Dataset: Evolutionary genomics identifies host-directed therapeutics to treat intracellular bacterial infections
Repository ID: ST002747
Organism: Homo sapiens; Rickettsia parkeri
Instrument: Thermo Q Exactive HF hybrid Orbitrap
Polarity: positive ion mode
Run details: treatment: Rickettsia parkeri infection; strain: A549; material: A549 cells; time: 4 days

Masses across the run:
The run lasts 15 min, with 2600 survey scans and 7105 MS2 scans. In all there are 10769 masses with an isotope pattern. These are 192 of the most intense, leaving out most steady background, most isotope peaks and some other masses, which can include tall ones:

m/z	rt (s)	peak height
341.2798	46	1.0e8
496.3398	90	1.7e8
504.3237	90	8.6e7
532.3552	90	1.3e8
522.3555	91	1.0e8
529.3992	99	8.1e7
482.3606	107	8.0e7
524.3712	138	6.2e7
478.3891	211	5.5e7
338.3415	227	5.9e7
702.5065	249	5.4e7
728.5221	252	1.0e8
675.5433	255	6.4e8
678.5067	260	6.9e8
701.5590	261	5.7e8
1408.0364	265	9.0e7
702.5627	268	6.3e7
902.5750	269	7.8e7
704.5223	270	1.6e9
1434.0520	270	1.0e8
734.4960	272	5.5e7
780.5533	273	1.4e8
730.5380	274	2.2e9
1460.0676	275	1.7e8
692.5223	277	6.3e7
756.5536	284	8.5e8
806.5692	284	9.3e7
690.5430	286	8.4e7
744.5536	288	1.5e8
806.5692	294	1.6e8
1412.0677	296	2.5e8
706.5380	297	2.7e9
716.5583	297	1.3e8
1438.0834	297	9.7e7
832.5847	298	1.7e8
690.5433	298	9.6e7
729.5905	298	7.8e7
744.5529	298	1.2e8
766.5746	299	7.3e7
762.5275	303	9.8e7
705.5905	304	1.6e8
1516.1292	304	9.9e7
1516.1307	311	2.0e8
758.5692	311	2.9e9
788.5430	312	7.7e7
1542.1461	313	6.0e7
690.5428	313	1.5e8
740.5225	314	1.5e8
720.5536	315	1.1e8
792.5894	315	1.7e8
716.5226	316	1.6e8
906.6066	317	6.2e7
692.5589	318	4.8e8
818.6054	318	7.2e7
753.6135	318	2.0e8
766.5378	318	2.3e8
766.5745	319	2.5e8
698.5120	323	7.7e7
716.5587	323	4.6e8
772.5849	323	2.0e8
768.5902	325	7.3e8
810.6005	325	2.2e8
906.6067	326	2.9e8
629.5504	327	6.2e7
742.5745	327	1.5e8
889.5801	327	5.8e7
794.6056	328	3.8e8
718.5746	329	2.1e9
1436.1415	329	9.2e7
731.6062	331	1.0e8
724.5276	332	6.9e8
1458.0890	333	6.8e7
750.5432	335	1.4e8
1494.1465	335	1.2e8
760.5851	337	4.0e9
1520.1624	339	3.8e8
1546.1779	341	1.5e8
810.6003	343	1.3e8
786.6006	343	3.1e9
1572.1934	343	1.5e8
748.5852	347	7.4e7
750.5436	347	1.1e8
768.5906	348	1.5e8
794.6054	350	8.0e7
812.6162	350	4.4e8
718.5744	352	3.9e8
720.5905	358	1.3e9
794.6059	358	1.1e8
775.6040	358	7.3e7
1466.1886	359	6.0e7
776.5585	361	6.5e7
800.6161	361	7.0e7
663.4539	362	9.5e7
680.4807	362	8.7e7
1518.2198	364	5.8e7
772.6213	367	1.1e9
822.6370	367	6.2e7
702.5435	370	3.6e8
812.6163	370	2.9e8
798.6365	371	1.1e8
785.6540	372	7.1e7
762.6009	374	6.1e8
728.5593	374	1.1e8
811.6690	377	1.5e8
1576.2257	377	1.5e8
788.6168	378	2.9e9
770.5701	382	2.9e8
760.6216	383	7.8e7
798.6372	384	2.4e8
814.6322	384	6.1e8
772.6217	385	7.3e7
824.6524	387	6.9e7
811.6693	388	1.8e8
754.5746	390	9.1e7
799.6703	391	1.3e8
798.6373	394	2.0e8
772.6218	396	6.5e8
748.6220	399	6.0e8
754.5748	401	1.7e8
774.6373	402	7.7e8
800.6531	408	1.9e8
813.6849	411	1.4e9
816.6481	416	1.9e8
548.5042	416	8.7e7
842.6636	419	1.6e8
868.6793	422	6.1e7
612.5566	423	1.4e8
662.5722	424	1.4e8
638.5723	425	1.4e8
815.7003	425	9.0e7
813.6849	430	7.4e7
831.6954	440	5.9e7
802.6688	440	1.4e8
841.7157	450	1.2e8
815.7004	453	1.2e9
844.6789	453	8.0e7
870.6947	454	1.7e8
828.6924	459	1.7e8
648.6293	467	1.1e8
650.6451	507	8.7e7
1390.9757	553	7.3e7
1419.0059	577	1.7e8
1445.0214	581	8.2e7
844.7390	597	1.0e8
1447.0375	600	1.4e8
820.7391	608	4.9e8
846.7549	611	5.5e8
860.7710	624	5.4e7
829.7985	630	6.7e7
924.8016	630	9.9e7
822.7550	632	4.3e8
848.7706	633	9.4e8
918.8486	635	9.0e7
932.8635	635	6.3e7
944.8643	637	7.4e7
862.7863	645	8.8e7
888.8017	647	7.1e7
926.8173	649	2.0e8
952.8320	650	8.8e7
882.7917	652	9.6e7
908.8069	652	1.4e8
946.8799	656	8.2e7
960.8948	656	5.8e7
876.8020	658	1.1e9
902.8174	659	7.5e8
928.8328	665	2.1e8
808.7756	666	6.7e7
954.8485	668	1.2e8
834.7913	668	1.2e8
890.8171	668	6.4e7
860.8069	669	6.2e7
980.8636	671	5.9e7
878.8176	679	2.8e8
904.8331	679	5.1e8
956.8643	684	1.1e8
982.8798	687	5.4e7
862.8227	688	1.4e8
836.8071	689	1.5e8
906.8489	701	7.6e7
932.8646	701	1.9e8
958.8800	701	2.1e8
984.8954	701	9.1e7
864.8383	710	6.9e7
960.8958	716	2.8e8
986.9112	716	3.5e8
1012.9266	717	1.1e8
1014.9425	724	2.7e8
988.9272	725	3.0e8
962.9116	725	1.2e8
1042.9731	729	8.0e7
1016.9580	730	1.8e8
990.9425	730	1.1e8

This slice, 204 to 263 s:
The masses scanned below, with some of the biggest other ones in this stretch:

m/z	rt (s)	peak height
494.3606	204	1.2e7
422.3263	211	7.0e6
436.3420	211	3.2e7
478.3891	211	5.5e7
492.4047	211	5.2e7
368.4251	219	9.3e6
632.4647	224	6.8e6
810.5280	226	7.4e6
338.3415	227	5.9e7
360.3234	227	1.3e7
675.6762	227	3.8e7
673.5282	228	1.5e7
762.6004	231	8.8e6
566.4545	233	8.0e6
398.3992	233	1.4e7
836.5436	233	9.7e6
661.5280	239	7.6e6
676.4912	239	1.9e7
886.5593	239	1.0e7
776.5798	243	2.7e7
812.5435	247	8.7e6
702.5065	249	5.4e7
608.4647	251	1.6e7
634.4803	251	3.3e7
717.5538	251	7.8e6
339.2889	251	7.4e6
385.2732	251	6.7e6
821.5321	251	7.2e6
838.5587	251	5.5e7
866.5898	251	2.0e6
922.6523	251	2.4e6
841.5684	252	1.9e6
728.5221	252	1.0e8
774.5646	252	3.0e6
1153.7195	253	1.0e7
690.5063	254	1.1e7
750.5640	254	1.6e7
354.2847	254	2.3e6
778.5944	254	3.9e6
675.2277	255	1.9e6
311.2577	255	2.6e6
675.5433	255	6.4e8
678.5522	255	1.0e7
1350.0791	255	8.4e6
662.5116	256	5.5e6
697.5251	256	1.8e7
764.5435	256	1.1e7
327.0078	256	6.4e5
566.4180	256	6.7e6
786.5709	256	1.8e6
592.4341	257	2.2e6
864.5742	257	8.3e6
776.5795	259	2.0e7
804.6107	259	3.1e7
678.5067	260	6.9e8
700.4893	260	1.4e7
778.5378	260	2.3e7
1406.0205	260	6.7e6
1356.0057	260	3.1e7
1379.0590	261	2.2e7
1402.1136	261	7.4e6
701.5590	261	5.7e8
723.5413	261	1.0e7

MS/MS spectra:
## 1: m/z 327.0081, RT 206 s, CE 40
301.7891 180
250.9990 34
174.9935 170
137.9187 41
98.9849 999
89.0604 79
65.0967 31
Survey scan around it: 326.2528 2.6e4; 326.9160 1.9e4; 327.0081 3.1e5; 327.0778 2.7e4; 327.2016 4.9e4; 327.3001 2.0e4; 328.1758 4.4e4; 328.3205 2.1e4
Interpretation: The ion is C9H19Cl3O4P+. Estimated probability 0.98. Likely class: Organic phosphoric acids and derivatives.
Chance of each structure for C9H18Cl3O4P [M+H]+:
  Tris(1-chloro-2-propyl)phosphate, CC(CCl)OP(=O)(OC(C)CCl)OC(C)CCl (0.28)
  bis(1-chloropropan-2-yl) 2-chloropropyl phosphate, CC(Cl)COP(=O)(OC(C)CCl)OC(C)CCl (0.05)
  Tris(2-chloropropyl) phosphate, CC(Cl)COP(=O)(OCC(C)Cl)OCC(C)Cl (0.04)
  not listed (0.63)

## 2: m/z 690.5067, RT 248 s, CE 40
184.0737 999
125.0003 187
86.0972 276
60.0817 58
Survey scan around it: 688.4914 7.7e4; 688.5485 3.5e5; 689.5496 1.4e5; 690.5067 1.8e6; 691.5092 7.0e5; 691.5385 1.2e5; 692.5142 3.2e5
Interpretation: phosphatidylcholine; PC 29:1; C37H72NO8P; [M+H]+.
Peak formulas, by exact mass:
  60.0817: C3H10N+
  86.0972: C5H12N+
  125.0003: C2H6O4P+
  184.0737: C5H15NO4P+

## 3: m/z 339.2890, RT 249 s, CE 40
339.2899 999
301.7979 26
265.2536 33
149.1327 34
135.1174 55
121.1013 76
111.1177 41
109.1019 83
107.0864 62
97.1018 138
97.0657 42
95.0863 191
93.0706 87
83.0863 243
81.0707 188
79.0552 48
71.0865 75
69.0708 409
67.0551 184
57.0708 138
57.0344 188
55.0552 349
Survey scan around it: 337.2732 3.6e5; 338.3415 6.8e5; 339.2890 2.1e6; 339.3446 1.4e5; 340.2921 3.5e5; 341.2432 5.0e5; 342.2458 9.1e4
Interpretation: The ion is C21H39O3+. Estimated probability 1.00. Likely class: Glycerolipids. Possibly formed in the source.
Peak formulas, by exact mass:
  55.0552: C4H7+
  57.0344: C3H5O+
  57.0708: C4H9+
  67.0551: C5H7+
  69.0708: C5H9+
  71.0865: C5H11+
  79.0552: C6H7+
  81.0707: C6H9+
  83.0863: C6H11+
  93.0706: C7H9+
  95.0863: C7H11+
  97.0657: C6H9O+
  97.1018: C7H13+
  107.0864: C8H11+
  109.1019: C8H13+
  111.1177: C8H15+
  121.1013: C9H13+
  135.1174: C10H15+
  149.1327: C11H17+
  265.2536: C18H33O+ loss of C3H6O2
  339.2899: precursor

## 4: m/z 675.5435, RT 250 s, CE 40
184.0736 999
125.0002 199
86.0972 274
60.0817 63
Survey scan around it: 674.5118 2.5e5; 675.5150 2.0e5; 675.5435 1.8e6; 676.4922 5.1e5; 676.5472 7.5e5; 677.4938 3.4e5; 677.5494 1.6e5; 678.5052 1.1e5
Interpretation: SM 32:1;O2, C37H75N2O6P, [M+H]+; sphingomyelin by its class-specific fragments. Only the total of carbons and double bonds is known.
Peak formulas, by exact mass:
  60.0817: C3H10N+
  86.0972: C5H12N+
  125.0002: C2H6O4P+
  184.0736: C5H15NO4P+

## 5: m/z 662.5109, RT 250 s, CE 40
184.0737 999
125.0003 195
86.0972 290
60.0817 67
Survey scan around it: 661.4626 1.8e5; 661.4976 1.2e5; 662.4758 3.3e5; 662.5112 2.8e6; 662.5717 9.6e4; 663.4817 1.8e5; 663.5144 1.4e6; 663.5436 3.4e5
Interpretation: Level 3: PC O-28:1 | C36H72NO7P | [M+H]+. Sum composition; the individual chains are not resolved.
Peak formulas, by exact mass:
  60.0817: C3H10N+
  86.0972: C5H12N+
  125.0003: C2H6O4P+
  184.0737: C5H15NO4P+

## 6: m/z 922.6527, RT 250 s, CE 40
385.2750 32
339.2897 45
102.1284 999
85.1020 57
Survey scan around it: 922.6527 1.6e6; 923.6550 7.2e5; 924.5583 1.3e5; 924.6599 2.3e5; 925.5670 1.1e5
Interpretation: Small ions: 102.1284 C6H16N+, 85.1020 C6H13+.

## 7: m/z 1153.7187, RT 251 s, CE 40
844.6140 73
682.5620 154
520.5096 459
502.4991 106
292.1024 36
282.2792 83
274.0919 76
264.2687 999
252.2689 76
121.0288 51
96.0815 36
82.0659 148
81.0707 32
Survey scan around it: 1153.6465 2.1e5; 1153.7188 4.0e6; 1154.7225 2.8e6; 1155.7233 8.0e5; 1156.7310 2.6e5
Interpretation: The ion is C57H105N2O21+. A better scan would help confirm this.

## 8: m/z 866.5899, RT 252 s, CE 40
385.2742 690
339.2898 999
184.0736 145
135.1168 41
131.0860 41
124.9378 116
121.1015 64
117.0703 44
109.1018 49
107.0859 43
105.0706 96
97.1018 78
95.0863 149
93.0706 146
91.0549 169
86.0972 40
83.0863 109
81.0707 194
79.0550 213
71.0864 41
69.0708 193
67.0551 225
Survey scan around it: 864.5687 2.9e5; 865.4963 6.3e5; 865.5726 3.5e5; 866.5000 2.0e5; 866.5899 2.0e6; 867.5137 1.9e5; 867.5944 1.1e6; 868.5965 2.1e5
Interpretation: Small ions: 121.1015 C9H13+, 105.0706 C8H9+, 97.1018 C7H13+, 95.0863 C7H11+, 93.0706 C7H9+, 91.0549 C7H7+, 83.0863 C6H11+, 81.0707 C6H9+, 79.0550 C6H7+, 69.0708 C5H9+, 67.0551 C5H7+. Possible markers: 91.0549 (benzyl or tropylium).

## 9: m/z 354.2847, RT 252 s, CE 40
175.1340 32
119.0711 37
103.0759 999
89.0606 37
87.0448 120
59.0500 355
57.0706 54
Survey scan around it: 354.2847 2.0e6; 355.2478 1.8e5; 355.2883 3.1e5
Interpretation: Likely formula C17H36O6 ([M+NH4]+, ion C17H40NO6+). Estimated probability 0.95. Likely class: Organooxygen compounds.
Peak formulas, by exact mass:
  57.0706: C4H9+
  59.0500: C3H7O+
  87.0448: C4H7O2+
  103.0759: C5H11O2+
Chance of each structure for C17H36O6 [M+NH4]+:
  CCCCOCCOCCOCOCCOCCOCCCC (0.38)
  not listed (0.62)

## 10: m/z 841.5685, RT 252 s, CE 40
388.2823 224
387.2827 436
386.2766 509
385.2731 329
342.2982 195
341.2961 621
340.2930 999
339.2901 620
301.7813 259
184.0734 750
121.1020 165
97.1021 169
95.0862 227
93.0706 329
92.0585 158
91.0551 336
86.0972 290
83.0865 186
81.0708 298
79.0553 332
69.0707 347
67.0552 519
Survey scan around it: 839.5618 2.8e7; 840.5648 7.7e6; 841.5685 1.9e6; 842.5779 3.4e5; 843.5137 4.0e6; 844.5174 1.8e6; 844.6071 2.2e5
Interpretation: Small ions: 121.1020 C9H13+, 97.1021 C7H13+, 95.0862 C7H11+, 93.0706 C7H9+, 91.0551 C7H7+, 86.0972 C5H12N+, 83.0865 C6H11+, 81.0708 C6H9+, 69.0707 C5H9+. Possible markers: 91.0551 (benzyl or tropylium).

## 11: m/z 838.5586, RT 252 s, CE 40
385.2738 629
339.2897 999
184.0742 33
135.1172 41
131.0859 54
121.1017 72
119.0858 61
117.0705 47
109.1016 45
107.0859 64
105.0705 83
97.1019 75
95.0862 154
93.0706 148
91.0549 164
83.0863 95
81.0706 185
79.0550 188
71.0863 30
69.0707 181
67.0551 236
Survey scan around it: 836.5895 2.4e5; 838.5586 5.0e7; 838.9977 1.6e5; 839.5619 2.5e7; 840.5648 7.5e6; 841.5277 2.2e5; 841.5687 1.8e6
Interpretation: The ion is C46H81NO10P+. Estimated probability 0.98. Likely class: Glycerophospholipids.
Peak formulas, by exact mass:
  67.0551: C5H7+
  69.0707: C5H9+
  79.0550: C6H7+
  81.0706: C6H9+
  83.0863: C6H11+
  91.0549: C7H7+
  93.0706: C7H9+
  95.0862: C7H11+
  97.1019: C7H13+
  105.0705: C8H9+
  107.0859: C8H11+
  109.1016: C8H13+
  117.0705: C9H9+
  119.0858: C9H11+
  121.1017: C9H13+
  131.0859: C10H11+
  135.1172: C10H15+
  385.2738: C18H42O6P+

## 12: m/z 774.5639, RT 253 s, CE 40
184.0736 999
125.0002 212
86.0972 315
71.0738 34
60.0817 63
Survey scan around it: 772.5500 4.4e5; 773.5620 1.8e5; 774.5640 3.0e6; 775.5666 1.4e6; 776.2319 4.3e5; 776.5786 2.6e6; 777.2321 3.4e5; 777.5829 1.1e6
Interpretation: The ion is C42H81NO9P+. Estimated probability 0.95. Likely class: Glycerophospholipids.
Peak formulas, by exact mass:
  60.0817: C3H10N+
  86.0972: C5H12N+
  125.0002: C2H6O4P+
  184.0736: C5H15NO4P+

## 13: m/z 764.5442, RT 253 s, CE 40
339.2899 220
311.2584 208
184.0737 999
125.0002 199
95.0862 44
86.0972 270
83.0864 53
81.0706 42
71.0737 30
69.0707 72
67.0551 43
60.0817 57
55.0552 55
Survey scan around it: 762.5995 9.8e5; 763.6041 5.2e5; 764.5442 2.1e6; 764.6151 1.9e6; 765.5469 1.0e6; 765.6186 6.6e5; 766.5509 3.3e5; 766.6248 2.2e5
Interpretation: The ion is C40H79NO10P+. Estimated probability 0.92. Likely class: Glycerophospholipids.
Peak formulas, by exact mass:
  55.0552: C4H7+
  67.0551: C5H7+
  69.0707: C5H9+
  81.0706: C6H9+
  83.0864: C6H11+
  95.0862: C7H11+
  125.0002: C2H6O4P+
  184.0737: C5H15NO4P+

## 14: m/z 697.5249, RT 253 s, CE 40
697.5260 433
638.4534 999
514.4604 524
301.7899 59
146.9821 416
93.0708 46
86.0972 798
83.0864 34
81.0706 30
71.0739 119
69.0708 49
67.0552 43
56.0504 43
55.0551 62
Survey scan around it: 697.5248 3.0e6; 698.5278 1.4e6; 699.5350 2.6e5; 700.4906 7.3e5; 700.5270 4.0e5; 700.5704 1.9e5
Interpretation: Elutes with scan 4, and together they fit one molecule, C37H75N2O6P, as [M+H]+ there and [M+Na]+ here. That would make the ion C37H75N2NaO6P+.

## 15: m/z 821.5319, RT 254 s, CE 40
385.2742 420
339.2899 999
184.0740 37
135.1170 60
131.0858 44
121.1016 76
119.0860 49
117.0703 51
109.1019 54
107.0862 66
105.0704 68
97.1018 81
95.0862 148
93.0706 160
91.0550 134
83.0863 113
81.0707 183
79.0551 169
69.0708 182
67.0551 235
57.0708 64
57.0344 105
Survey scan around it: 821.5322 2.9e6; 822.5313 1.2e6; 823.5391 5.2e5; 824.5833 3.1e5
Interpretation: Ion formula probably C46H78O10P+. Estimated probability 0.77.
Peak formulas, by exact mass:
  57.0344: C3H5O+
  57.0708: C4H9+
  67.0551: C5H7+
  69.0708: C5H9+
  79.0551: C6H7+
  81.0707: C6H9+
  83.0863: C6H11+
  91.0550: C7H7+
  93.0706: C7H9+
  95.0862: C7H11+
  97.1018: C7H13+
  105.0704: C8H9+
  107.0862: C8H11+
  109.1019: C8H13+
  117.0703: C9H9+
  119.0860: C9H11+
  121.1016: C9H13+
  131.0858: C10H11+
  135.1170: C10H15+
  385.2742: C18H42O6P+

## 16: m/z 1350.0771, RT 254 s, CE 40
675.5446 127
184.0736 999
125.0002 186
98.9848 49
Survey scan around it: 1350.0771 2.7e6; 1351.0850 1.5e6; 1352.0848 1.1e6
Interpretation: Appears at about the same time as scan 4, and the two masses fit one molecule, C37H75N2O6P, as [M+H]+ there and [2M+H]+ here. Probably SM 32:1;O2, C37H75N2O6P, as [2M+H]+. Another ion of the same compound would help confirm this. Estimated probability 0.76.
Peak formulas, by exact mass:
  98.9848: H4O4P+
  125.0002: C2H6O4P+

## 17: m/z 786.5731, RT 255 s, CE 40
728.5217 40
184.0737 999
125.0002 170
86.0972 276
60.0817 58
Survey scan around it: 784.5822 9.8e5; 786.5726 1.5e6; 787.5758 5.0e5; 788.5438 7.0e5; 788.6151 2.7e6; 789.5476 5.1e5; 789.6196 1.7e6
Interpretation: Small ions: 86.0972 C5H12N+, 60.0817 C3H10N+.

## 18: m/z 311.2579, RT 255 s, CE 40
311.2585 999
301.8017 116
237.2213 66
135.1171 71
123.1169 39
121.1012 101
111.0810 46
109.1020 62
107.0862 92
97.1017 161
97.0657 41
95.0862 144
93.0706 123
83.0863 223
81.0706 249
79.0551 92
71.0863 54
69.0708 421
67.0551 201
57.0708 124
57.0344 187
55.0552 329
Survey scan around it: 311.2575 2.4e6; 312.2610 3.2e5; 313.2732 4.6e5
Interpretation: The ion is C19H35O3+. Estimated probability 1.00. Likely class: Glycerolipids. Possibly formed in the source.
Peak formulas, by exact mass:
  55.0552: C4H7+
  57.0344: C3H5O+
  57.0708: C4H9+
  67.0551: C5H7+
  69.0708: C5H9+
  71.0863: C5H11+
  79.0551: C6H7+
  81.0706: C6H9+
  83.0863: C6H11+
  93.0706: C7H9+
  95.0862: C7H11+
  97.0657: C6H9O+
  97.1017: C7H13+
  107.0862: C8H11+
  109.1020: C8H13+
  111.0810: C7H11O+
  121.1012: C9H13+
  123.1169: C9H15+
  135.1171: C10H15+
  311.2585: precursor

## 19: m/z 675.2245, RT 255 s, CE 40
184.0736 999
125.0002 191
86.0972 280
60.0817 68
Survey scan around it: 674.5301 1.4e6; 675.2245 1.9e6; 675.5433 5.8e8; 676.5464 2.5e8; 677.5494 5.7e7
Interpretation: Small ions: 86.0972 C5H12N+, 60.0817 C3H10N+. The spectrum may be mixed.

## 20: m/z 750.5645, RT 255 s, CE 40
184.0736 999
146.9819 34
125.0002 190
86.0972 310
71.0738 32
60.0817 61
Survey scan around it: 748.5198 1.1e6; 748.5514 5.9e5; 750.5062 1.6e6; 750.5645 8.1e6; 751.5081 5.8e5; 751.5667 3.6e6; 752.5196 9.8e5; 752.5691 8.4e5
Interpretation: The ion is C40H81NO9P+. Estimated probability 1.00. Likely class: Glycerophospholipids.
Peak formulas, by exact mass:
  60.0817: C3H10N+
  86.0972: C5H12N+
  125.0002: C2H6O4P+
  184.0736: C5H15NO4P+

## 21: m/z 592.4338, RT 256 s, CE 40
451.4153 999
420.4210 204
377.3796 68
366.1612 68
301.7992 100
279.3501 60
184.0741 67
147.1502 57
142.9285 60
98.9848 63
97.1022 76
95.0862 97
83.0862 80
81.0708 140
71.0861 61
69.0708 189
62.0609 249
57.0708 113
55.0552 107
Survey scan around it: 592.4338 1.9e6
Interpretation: The ion is C31H63NO7P+.

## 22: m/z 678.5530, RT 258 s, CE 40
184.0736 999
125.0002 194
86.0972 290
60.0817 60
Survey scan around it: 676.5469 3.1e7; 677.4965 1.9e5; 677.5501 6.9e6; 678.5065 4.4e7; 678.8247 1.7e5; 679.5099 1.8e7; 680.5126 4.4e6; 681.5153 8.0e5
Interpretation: Tentative formulas, best first: C36H77N3O6P+ 0.10. Small ions: 86.0972 C5H12N+, 60.0817 C3H10N+. The spectrum may be mixed.

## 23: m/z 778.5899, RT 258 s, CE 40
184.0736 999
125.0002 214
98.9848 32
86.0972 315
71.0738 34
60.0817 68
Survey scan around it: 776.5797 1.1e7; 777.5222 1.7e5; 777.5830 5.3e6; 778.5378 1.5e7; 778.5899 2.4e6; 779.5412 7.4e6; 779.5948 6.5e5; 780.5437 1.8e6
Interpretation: Small ions: 86.0972 C5H12N+, 60.0817 C3H10N+. The spectrum may be mixed.

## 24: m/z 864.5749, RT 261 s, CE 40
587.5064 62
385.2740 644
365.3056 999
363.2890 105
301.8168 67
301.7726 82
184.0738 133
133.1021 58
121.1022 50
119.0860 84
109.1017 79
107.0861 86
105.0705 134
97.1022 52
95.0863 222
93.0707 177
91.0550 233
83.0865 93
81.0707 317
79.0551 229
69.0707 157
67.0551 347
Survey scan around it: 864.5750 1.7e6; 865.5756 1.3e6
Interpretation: Ion formula probably C48H83NO10P+. Estimated probability 0.52.
Peak formulas, by exact mass:
  67.0551: C5H7+
  69.0707: C5H9+
  79.0551: C6H7+
  81.0707: C6H9+
  83.0865: C6H11+
  91.0550: C7H7+
  93.0707: C7H9+
  95.0863: C7H11+
  97.1022: C7H13+
  105.0705: C8H9+
  107.0861: C8H11+
  109.1017: C8H13+
  119.0860: C9H11+
  121.1022: C9H13+
  133.1021: C10H13+
  184.0738: C5H15NO4P+
  385.2740: C18H42O6P+
  587.5064: C38H67O4+

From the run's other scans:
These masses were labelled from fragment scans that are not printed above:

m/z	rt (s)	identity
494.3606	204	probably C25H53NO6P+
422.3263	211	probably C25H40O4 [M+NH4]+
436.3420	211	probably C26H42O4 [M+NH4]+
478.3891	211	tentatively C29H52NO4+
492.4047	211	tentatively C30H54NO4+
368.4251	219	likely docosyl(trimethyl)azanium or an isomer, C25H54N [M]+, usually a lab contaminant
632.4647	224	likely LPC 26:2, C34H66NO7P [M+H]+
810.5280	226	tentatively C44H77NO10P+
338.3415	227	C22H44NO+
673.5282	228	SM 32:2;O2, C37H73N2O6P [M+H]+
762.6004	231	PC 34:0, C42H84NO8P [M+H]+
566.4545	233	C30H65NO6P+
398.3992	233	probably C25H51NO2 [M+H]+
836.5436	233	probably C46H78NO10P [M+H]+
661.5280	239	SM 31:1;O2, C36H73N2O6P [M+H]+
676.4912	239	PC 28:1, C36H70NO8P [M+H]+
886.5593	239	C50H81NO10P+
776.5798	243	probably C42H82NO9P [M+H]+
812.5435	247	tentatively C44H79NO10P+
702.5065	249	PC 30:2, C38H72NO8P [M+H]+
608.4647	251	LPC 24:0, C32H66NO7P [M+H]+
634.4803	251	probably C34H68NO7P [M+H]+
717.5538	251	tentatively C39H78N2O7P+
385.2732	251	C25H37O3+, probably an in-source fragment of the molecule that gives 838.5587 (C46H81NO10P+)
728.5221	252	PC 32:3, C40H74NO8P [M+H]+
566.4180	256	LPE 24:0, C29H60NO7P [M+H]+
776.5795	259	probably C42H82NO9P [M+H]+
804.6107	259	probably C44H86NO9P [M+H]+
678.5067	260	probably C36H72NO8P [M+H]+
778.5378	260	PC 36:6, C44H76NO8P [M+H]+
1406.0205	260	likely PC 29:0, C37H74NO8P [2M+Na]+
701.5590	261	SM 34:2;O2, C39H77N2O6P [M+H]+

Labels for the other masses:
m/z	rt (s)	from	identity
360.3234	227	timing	probably [M+Na]+ of the molecule that gives 338.3415 (C22H43NO)
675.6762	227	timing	probably [2M+H]+ of the molecule that gives 338.3415 (C22H43NO)
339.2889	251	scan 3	C21H39O3+
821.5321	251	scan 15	tentatively C46H78O10P+
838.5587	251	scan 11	C46H81NO10P+
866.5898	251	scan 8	no label
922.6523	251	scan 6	no label
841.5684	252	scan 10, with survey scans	probably an isotope peak of 838.5587
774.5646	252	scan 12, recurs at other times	C42H81NO9P+ (perhaps background, or a peak's tail)
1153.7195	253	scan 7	probably C57H105N2O21+
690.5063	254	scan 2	PC 29:1, C37H72NO8P [M+H]+
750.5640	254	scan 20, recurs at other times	C40H81NO9P+ (perhaps background, or a peak's tail)
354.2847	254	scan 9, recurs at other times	probably C17H36O6 [M+NH4]+ (perhaps background, or a peak's tail)
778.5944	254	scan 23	no label
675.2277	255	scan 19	no label
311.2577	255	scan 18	C19H35O3+
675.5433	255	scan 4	SM 32:1;O2, C37H75N2O6P [M+H]+
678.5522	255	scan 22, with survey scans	probably an isotope peak of 675.5433
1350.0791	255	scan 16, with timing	probably [2M+H]+ of the molecule that gives 675.5433 (SM 32:1;O2)
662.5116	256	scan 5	PC O-28:1, C36H72NO7P [M+H]+
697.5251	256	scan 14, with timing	probably [M+Na]+ of the molecule that gives 675.5433 (SM 32:1;O2)
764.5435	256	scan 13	C40H79NO10P+
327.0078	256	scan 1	C9H19Cl3O4P+
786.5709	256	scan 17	no label
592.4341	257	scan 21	probably C31H63NO7P+
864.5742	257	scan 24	tentatively C48H83NO10P+
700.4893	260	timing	probably [M+Na]+ of the molecule that gives 678.5067 (C36H72NO8P)
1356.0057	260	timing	probably [2M+H]+ of the molecule that gives 678.5067 (C36H72NO8P)
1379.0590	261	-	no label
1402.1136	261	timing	probably [2M+H]+ of the molecule that gives 701.5590 (SM 34:2;O2)
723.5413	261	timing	probably [M+Na]+ of the molecule that gives 701.5590 (SM 34:2;O2)

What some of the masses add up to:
- At 227 s, 3 masses probably come from one molecule, C22H43NO: 338.3415 [M+H]+, 360.3234 [M+Na]+ and 675.6762 [2M+H]+.
- At 255 s, 3 masses probably come from one molecule, SM 32:1;O2 (C37H75N2O6P): 675.5433 [M+H]+, 697.5251 [M+Na]+ and 1350.0791 [2M+H]+.
- At 260 s, 3 masses probably come from one molecule, C36H72NO8P: 678.5067 [M+H]+, 700.4893 [M+Na]+ and 1356.0057 [2M+H]+.
- At 261 s, 3 masses probably come from one molecule, SM 34:2;O2 (C39H77N2O6P): 701.5590 [M+H]+, 723.5413 [M+Na]+ and 1402.1136 [2M+H]+.